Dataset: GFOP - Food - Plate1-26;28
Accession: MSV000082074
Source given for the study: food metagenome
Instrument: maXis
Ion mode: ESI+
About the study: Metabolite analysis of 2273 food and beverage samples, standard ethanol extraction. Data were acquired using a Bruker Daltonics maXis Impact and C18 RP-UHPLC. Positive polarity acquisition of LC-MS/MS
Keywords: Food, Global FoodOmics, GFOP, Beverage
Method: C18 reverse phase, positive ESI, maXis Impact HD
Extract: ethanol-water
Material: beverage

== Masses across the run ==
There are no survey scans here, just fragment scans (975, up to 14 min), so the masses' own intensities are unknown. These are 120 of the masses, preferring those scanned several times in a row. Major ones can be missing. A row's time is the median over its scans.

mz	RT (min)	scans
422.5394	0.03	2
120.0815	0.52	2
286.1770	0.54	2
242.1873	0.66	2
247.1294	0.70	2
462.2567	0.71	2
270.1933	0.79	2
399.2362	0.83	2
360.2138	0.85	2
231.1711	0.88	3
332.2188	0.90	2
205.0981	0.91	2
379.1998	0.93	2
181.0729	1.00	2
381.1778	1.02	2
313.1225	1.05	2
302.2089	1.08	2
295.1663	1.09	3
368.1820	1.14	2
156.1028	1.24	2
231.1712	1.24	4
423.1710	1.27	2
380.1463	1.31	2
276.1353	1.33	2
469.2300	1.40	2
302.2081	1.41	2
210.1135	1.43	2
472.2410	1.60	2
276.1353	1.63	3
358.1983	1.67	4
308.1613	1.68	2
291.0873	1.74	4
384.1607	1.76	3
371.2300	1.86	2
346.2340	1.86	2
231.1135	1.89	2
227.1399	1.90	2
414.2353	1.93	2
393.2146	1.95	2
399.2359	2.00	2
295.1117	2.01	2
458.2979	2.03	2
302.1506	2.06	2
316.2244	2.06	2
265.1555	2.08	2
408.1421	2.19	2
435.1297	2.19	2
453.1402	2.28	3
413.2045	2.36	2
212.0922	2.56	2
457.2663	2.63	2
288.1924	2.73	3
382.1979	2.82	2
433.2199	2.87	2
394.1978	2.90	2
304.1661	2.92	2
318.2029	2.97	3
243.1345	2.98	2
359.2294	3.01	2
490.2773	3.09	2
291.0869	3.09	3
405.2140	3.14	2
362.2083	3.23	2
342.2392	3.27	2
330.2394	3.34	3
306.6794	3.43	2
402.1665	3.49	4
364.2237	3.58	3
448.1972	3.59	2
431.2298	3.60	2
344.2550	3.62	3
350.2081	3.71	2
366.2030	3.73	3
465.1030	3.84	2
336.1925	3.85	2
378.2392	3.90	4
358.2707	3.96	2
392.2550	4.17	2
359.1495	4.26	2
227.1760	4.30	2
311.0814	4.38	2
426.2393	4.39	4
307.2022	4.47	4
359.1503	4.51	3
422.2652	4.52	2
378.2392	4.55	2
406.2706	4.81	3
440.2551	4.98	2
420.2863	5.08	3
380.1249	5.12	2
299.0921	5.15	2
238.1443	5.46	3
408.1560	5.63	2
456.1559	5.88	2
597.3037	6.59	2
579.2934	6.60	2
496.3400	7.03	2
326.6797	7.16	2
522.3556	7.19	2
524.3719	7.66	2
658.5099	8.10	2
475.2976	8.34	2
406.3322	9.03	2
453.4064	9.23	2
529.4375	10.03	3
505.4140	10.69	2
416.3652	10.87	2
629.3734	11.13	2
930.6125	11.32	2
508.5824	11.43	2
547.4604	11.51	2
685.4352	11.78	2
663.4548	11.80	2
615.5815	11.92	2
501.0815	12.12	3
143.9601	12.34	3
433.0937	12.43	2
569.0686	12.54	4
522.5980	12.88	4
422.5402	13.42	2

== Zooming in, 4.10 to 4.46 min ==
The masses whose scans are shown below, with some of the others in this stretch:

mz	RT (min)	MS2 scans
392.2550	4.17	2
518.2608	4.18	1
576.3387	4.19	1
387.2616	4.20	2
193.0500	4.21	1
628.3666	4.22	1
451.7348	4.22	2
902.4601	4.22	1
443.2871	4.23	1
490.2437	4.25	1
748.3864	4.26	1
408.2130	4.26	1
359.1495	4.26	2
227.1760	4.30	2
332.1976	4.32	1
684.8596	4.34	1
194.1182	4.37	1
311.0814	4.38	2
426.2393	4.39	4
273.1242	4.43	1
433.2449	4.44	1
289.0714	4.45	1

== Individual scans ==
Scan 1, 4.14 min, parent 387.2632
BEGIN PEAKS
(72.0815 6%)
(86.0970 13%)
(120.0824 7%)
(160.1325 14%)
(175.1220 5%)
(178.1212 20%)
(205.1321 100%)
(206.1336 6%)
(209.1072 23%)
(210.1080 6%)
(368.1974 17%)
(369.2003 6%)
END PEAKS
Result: Small ions: 86.0970 C5H12N+, 72.0815 C4H10N+.

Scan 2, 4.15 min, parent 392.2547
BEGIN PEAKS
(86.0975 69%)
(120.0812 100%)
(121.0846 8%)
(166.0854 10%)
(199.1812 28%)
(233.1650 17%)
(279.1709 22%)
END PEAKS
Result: Likely formula C21H33N3O4 ([M+H]+, ion C21H34N3O4+). (p = 0.98).
Candidates for C21H33N3O4 [M+H]+, with the chance of each:
  0.14 Leu-Leu-Phe, CC(C)CC(N)C(=O)NC(CC(C)C)C(=O)NC(Cc1ccccc1)C(=O)O
  0.05 Ile-Leu-Phe, CCC(C)C(N)C(=O)NC(CC(C)C)C(=O)NC(Cc1ccccc1)C(=O)O
  0.04 Ile-Ile-Phe, CCC(C)C(N)C(=O)NC(C(=O)NC(Cc1ccccc1)C(=O)O)C(C)CC
  0.03 Leu-Ile-Phe, CCC(C)C(NC(=O)C(N)CC(C)C)C(=O)NC(Cc1ccccc1)C(=O)O
  0.74 something else
Peaks:
  86.0975 C5H12N+
  199.1812 C11H23N2O+
  233.1650 C14H21N2O+
  279.1709 C15H23N2O3+

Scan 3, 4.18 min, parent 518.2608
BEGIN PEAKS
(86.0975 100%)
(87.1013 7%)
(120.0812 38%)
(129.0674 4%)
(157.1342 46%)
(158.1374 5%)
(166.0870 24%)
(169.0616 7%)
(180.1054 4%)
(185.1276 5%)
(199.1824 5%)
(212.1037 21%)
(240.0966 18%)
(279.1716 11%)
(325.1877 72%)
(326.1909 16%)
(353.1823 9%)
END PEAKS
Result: Likely formula C25H35N5O7 ([M+H]+, ion C25H36N5O7+). (p = 0.87). Likely class: Polypeptides.
Peaks:
  86.0975 C5H12N+
  129.0674 C5H9N2O2+
  157.1342 C8H17N2O+
  166.0870 C9H12NO2+
  169.0616 C7H9N2O3+
  199.1824 C11H23N2O+
  212.1037 C9H14N3O3+
  279.1716 C15H23N2O3+
  325.1877 C15H25N4O4+
  353.1823 C16H25N4O5+

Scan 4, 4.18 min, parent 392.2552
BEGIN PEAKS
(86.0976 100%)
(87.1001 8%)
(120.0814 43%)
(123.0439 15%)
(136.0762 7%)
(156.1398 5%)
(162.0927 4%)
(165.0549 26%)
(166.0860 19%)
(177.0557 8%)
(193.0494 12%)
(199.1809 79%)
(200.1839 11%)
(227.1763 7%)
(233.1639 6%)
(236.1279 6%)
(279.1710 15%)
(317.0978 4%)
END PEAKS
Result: Likely formula C21H33N3O4 ([M+H]+, ion C21H34N3O4+). (p = 0.94). Likely class: Polypeptides.
Candidates for C21H33N3O4 [M+H]+, with the chance of each:
  0.14 Leu-Leu-Phe, CC(C)CC(N)C(=O)NC(CC(C)C)C(=O)NC(Cc1ccccc1)C(=O)O
  0.05 Ile-Leu-Phe, CCC(C)C(N)C(=O)NC(CC(C)C)C(=O)NC(Cc1ccccc1)C(=O)O
  0.04 Ile-Ile-Phe, CCC(C)C(N)C(=O)NC(C(=O)NC(Cc1ccccc1)C(=O)O)C(C)CC
  0.03 Leu-Ile-Phe, CCC(C)C(NC(=O)C(N)CC(C)C)C(=O)NC(Cc1ccccc1)C(=O)O
  0.74 something else
Peaks:
  86.0976 C5H12N+
  123.0439 C7H7O2+
  136.0762 C8H10NO+
  156.1398 C9H18NO+
  162.0927 C10H12NO+
  165.0549 C9H9O3+
  166.0860 C9H12NO2+
  177.0557 C10H9O3+
  199.1809 C11H23N2O+
  227.1763 C12H23N2O2+
  236.1279 C13H18NO3+
  279.1710 C15H23N2O3+

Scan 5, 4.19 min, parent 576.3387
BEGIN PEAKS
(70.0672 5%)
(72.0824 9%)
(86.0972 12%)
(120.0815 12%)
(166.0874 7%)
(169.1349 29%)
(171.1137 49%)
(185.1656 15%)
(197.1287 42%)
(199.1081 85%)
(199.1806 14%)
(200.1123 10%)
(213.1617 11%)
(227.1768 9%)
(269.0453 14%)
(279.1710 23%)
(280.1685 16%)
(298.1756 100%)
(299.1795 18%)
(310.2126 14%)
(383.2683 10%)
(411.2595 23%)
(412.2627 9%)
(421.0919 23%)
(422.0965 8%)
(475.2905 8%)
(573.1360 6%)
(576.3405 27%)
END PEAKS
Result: Likely formula C29H45N5O7 ([M+H]+, ion C29H46N5O7+). (p = 0.93). Likely class: Polypeptides.
Candidates for C29H45N5O7 [M+H]+, with the chance of each:
  0.10 CCC(C)C(NC(=O)C(NC(=O)C1CCCN1C(=O)C(N)C(C)O)C(C)C)C(=O)NC(Cc1ccccc1)C(=O)O (in silico)
  0.06 CC(C)CC(NC(=O)C(NC(=O)C1CCCN1C(=O)C(N)C(C)O)C(C)C)C(=O)NC(Cc1ccccc1)C(=O)O (in silico)
  0.84 something else
Peaks:
  86.0972 C5H12N+
  166.0874 C9H12NO2+
  169.1349 C9H17N2O+
  171.1137 C8H15N2O2+
  185.1656 C10H21N2O+
  197.1287 C10H17N2O2+
  199.1081 C9H15N2O3+
  199.1806 C11H23N2O+
  213.1617 C11H21N2O2+
  227.1768 C12H23N2O2+
  269.0453 C15H9O5+
  279.1710 C15H23N2O3+
  310.2126 C16H28N3O3+
  383.2683 C19H35N4O4+
  576.3405 C29H46N5O7+ precursor

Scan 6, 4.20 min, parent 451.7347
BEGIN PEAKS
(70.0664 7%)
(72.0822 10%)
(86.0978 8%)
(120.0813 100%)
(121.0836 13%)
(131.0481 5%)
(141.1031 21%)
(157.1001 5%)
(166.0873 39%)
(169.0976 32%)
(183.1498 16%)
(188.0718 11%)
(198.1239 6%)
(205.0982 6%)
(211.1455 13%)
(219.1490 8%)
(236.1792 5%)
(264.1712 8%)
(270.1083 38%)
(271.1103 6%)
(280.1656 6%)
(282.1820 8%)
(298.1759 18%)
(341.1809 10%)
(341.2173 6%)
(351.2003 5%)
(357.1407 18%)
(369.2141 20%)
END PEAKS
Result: Small ions: 86.0978 C5H12N+, 70.0664 C4H8N+.

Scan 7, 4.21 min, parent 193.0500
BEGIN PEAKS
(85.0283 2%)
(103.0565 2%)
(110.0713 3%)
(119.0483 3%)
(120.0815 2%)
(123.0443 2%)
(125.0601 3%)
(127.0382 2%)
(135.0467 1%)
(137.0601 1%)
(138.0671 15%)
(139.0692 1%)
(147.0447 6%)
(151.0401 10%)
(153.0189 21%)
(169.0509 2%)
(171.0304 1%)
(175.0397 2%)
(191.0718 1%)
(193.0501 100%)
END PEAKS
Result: Losses from the precursor: C2H2O to 151.0401, CH2O2 to 147.0447. Small ions: 110.0713 C5H8N3+, 85.0283 C4H5O2+.

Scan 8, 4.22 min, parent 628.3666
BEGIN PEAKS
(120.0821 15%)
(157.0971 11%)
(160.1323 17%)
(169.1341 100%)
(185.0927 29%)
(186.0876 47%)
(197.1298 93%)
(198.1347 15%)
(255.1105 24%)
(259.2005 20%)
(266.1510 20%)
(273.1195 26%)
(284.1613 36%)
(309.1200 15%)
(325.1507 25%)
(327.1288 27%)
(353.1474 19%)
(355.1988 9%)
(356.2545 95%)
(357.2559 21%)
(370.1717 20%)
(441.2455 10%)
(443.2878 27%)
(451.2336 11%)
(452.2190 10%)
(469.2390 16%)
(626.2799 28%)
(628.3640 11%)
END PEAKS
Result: No annotation.

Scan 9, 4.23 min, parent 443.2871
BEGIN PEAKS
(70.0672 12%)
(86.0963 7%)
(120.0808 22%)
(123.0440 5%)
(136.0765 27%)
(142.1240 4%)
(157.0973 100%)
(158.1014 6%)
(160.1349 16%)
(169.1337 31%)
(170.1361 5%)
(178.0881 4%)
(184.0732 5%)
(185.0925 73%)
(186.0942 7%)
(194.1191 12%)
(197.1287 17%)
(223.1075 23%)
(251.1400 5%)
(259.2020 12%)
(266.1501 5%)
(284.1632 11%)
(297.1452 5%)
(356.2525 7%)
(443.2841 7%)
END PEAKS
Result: Small ions: 160.1349 C8H18NO2+, 86.0963 C5H12N+. Candidate ion formulas, none certain: C21H39N4O6+, score 0.09.

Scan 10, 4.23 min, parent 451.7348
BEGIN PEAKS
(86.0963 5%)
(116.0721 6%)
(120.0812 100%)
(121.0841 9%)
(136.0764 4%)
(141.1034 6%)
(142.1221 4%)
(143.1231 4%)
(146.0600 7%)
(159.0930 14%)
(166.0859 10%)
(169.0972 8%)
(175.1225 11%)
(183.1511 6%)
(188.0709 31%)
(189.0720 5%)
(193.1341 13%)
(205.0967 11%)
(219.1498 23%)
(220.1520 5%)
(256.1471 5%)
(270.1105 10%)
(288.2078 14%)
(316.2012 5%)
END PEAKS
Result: Small ions: 141.1034 C7H13N2O+, 116.0721 C5H10NO2+.

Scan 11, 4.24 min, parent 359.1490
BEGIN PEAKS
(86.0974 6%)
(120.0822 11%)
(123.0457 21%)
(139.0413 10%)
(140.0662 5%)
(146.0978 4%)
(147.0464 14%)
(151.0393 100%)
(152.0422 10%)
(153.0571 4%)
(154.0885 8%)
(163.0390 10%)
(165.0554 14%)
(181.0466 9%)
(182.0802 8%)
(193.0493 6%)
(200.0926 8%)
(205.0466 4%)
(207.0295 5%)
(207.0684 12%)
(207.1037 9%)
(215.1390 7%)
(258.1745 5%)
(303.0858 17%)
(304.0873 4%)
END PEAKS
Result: Losses from the precursor: C4H8 to 303.0858. Small ions: 86.0974 C5H12N+.

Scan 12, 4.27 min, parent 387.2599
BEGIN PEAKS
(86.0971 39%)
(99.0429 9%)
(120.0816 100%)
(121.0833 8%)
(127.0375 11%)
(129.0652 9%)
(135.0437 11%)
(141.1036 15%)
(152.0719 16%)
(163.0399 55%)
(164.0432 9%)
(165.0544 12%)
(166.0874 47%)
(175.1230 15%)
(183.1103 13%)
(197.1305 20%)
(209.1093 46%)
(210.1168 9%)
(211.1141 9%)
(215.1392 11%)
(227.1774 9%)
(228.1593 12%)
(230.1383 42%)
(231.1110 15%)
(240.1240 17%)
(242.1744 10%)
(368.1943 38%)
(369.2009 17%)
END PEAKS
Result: Small ions: 152.0719 C8H10NO2+, 141.1036 C7H13N2O+, 86.0971 C5H12N+.

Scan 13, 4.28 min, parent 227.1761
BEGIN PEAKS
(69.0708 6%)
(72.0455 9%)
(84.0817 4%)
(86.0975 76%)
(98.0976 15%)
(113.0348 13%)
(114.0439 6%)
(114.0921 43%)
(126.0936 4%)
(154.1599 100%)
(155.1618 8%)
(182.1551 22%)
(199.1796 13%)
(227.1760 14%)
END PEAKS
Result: Ion formula C12H23N2O2+; adduct and structure open. (p = 1.00). Likely class: Carboxylic acids and derivatives.
Peaks:
  69.0708 C5H9+
  72.0455 C3H6NO+
  84.0817 C5H10N+
  86.0975 C5H12N+
  98.0976 C6H12N+
  113.0348 C4H5N2O2+
  114.0921 C6H12NO+
  154.1599 C10H20N+ (C2H3NO2 lost)
  182.1551 C11H20NO+ (CH3NO lost)
  227.1760 C12H23N2O2+ precursor

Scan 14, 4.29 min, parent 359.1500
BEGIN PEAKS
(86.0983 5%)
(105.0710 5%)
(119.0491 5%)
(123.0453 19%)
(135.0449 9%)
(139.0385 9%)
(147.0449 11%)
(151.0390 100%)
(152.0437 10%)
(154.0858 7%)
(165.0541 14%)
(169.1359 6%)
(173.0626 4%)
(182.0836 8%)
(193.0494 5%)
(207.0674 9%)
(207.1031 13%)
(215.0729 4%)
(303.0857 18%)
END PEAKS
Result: Likely formula C20H22O6 ([M+H]+, ion C20H23O6+). (p = 0.92).
Candidates for C20H22O6 [M+H]+, with the chance of each:
  0.07 8-Prenylcatechin, CC(C)=CCc1c(O)cc(O)c2c1OC(c1ccc(O)c(O)c1)C(O)C2
  0.04 6-Prenylcatechin, CC(C)=CCc1c(O)cc2c(c1O)CC(O)C(c1ccc(O)c(O)c1)O2
  0.89 something else
Peaks:
  105.0710 C8H9+
  119.0491 C8H7O+
  123.0453 C7H7O2+
  135.0449 C8H7O2+
  147.0449 C9H7O2+
  151.0390 C8H7O3+
  193.0494 C10H9O4+
  207.0674 C11H11O4+
  207.1031 C12H15O3+

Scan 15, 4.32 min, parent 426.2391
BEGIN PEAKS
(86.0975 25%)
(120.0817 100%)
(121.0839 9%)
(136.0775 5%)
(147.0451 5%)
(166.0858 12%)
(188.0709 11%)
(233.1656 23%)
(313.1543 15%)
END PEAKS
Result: Likely formula C24H31N3O4 ([M+H]+, ion C24H32N3O4+). (p = 0.94). Likely class: Polypeptides.
Candidates for C24H31N3O4 [M+H]+, with the chance of each:
  0.25 Phe-Leu-Phe, CC(C)CC(NC(=O)C(N)Cc1ccccc1)C(=O)NC(Cc1ccccc1)C(=O)O
  0.14 Leu-Phe-Phe, CC(C)CC(N)C(=O)NC(Cc1ccccc1)C(=O)NC(Cc1ccccc1)C(=O)O
  0.04 Phe-Phe-Leu, CC(C)CC(NC(=O)C(Cc1ccccc1)NC(=O)C(N)Cc1ccccc1)C(=O)O
  0.03 Phe-Ile-Phe, CCC(C)C(NC(=O)C(N)Cc1ccccc1)C(=O)NC(Cc1ccccc1)C(=O)O
  0.54 something else
Peaks:
  86.0975 C5H12N+
  147.0451 C9H7O2+
  188.0709 C11H10NO2+
  233.1656 C14H21N2O+
  313.1543 C18H21N2O3+

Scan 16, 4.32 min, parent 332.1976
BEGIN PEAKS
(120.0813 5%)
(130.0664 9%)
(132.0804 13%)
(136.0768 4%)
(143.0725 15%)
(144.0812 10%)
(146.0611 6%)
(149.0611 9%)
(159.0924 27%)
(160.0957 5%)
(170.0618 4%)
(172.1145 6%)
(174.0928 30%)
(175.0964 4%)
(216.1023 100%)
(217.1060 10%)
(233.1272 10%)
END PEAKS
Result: Likely formula C18H25N3O3 ([M+H]+, ion C18H26N3O3+). (p = 0.98). Likely class: Carboxylic acids and derivatives.
Candidates for C18H25N3O3 [M+H]+, with the chance of each:
  0.22 CCOC(=O)C(Cc1c[nH]c2ccccc12)NC(=O)C(N)C(C)C (in silico)
  0.78 something else
Peaks:
  130.0664 C9H8N+
  132.0804 C9H10N+
  136.0768 C8H10NO+
  144.0812 C10H10N+
  146.0611 C9H8NO+
  149.0611 C9H9O2+
  159.0924 C10H11N2+
  170.0618 C11H8NO+
  174.0928 C11H12NO+
  216.1023 C13H14NO2+

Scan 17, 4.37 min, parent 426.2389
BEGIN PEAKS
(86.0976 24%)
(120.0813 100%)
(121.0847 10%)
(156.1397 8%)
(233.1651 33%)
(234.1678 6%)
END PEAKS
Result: Likely formula C24H31N3O4 ([M+H]+, ion C24H32N3O4+). (p = 0.98). Likely class: Polypeptides.
Candidates for C24H31N3O4 [M+H]+, with the chance of each:
  0.25 Phe-Leu-Phe, CC(C)CC(NC(=O)C(N)Cc1ccccc1)C(=O)NC(Cc1ccccc1)C(=O)O
  0.14 Leu-Phe-Phe, CC(C)CC(N)C(=O)NC(Cc1ccccc1)C(=O)NC(Cc1ccccc1)C(=O)O
  0.04 Phe-Phe-Leu, CC(C)CC(NC(=O)C(Cc1ccccc1)NC(=O)C(N)Cc1ccccc1)C(=O)O
  0.03 Phe-Ile-Phe, CCC(C)C(NC(=O)C(N)Cc1ccccc1)C(=O)NC(Cc1ccccc1)C(=O)O
  0.54 something else
Peaks:
  86.0976 C5H12N+
  156.1397 C9H18NO+
  233.1651 C14H21N2O+

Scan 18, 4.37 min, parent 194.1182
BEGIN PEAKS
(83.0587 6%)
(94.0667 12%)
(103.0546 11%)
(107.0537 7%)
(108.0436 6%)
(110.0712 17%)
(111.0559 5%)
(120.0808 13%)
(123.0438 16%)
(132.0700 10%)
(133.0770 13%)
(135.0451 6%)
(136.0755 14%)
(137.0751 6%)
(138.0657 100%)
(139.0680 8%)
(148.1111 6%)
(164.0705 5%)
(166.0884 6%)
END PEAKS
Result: Ion formula C11H16NO2+; adduct and structure open. Much of the strong signal is not assigned to this ion.

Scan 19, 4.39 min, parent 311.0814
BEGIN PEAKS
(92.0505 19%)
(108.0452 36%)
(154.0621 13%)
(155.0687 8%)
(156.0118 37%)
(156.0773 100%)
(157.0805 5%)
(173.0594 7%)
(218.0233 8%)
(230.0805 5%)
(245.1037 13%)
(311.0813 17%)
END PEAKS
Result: Likely Sulfadimethoxine, COc1cc(NS(=O)(=O)c2ccc(N)cc2)nc(OC)n1 (C12H14N4O4S, [M+H]+). (p = 0.79). Likely class: Benzene and substituted derivatives.
Candidates for C12H14N4O4S [M+H]+, with the chance of each:
  0.79 Sulfadimethoxine, COc1cc(NS(=O)(=O)c2ccc(N)cc2)nc(OC)n1
  0.09 sulphamoprine, COc1cc(OC)nc(NS(=O)(=O)c2ccc(N)cc2)n1
  0.05 Sulfadoxine, COc1ncnc(NS(=O)(=O)c2ccc(N)cc2)c1OC
  0.07 something else
Peaks:
  92.0505 C6H6N+ (piece *c1ccc(N)cc1)
  108.0452 C6H6NO+
  154.0621 C6H8N3O2+ (piece *Nc1cc(OC)nc(OC)n1)
  156.0118 C6H6NO2S+ (piece *S(=O)(=O)c1ccc(N)cc1)
  156.0773 C6H10N3O2+ (piece *Nc1cc(OC)nc(OC)n1)
  218.0233 C6H8N3O4S+ (piece *S(=O)(=O)Nc1cc(OC)nc(OC)n1)
  245.1037 C12H13N4O2+ (H2O2S lost)
  311.0813 C12H15N4O4S+ precursor

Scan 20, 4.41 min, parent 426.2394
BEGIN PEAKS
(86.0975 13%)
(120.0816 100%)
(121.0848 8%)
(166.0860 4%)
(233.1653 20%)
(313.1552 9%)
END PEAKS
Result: Likely formula C24H31N3O4 ([M+H]+, ion C24H32N3O4+). (p = 0.98). Likely class: Polypeptides.
Candidates for C24H31N3O4 [M+H]+, with the chance of each:
  0.25 Phe-Leu-Phe, CC(C)CC(NC(=O)C(N)Cc1ccccc1)C(=O)NC(Cc1ccccc1)C(=O)O
  0.14 Leu-Phe-Phe, CC(C)CC(N)C(=O)NC(Cc1ccccc1)C(=O)NC(Cc1ccccc1)C(=O)O
  0.04 Phe-Phe-Leu, CC(C)CC(NC(=O)C(Cc1ccccc1)NC(=O)C(N)Cc1ccccc1)C(=O)O
  0.03 Phe-Ile-Phe, CCC(C)C(NC(=O)C(N)Cc1ccccc1)C(=O)NC(Cc1ccccc1)C(=O)O
  0.54 something else
Peaks:
  86.0975 C5H12N+
  166.0860 C9H12NO2+
  233.1653 C14H21N2O+
  313.1552 C18H21N2O3+

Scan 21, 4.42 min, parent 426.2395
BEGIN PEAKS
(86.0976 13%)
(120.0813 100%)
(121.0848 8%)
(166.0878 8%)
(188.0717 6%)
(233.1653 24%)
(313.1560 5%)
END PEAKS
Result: Likely formula C24H31N3O4 ([M+H]+, ion C24H32N3O4+). (p = 0.97).
Candidates for C24H31N3O4 [M+H]+, with the chance of each:
  0.25 Phe-Leu-Phe, CC(C)CC(NC(=O)C(N)Cc1ccccc1)C(=O)NC(Cc1ccccc1)C(=O)O
  0.14 Leu-Phe-Phe, CC(C)CC(N)C(=O)NC(Cc1ccccc1)C(=O)NC(Cc1ccccc1)C(=O)O
  0.04 Phe-Phe-Leu, CC(C)CC(NC(=O)C(Cc1ccccc1)NC(=O)C(N)Cc1ccccc1)C(=O)O
  0.03 Phe-Ile-Phe, CCC(C)C(NC(=O)C(N)Cc1ccccc1)C(=O)NC(Cc1ccccc1)C(=O)O
  0.54 something else
Peaks:
  86.0976 C5H12N+
  166.0878 C9H12NO2+
  188.0717 C11H10NO2+
  233.1653 C14H21N2O+
  313.1560 C18H21N2O3+

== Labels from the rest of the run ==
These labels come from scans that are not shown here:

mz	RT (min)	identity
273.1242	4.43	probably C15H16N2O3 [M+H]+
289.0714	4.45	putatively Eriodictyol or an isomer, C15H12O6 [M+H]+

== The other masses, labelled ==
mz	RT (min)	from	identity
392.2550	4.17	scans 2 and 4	probably C21H33N3O4 [M+H]+
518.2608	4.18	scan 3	probably C25H35N5O7 [M+H]+
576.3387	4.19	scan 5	probably C29H45N5O7 [M+H]+
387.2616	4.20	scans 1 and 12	unlabelled
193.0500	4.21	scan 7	unlabelled
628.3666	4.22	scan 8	unlabelled
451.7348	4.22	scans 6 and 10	unlabelled
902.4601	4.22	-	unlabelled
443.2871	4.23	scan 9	unlabelled
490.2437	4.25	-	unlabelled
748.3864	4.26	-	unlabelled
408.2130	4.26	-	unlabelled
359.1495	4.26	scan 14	probably C20H22O6 [M+H]+
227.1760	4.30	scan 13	C12H23N2O2+
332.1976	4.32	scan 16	probably C18H25N3O3 [M+H]+
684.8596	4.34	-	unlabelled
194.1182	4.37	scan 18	probably C11H16NO2+ (the spectrum may be mixed)
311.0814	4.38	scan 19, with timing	likely Sulfadimethoxine, C12H14N4O4S [M+H]+, often an added standard, though it may just be [M+K]+ of the molecule that gives 273.1242 (C15H16N2O3)
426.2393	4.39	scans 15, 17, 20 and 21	probably C24H31N3O4 [M+H]+
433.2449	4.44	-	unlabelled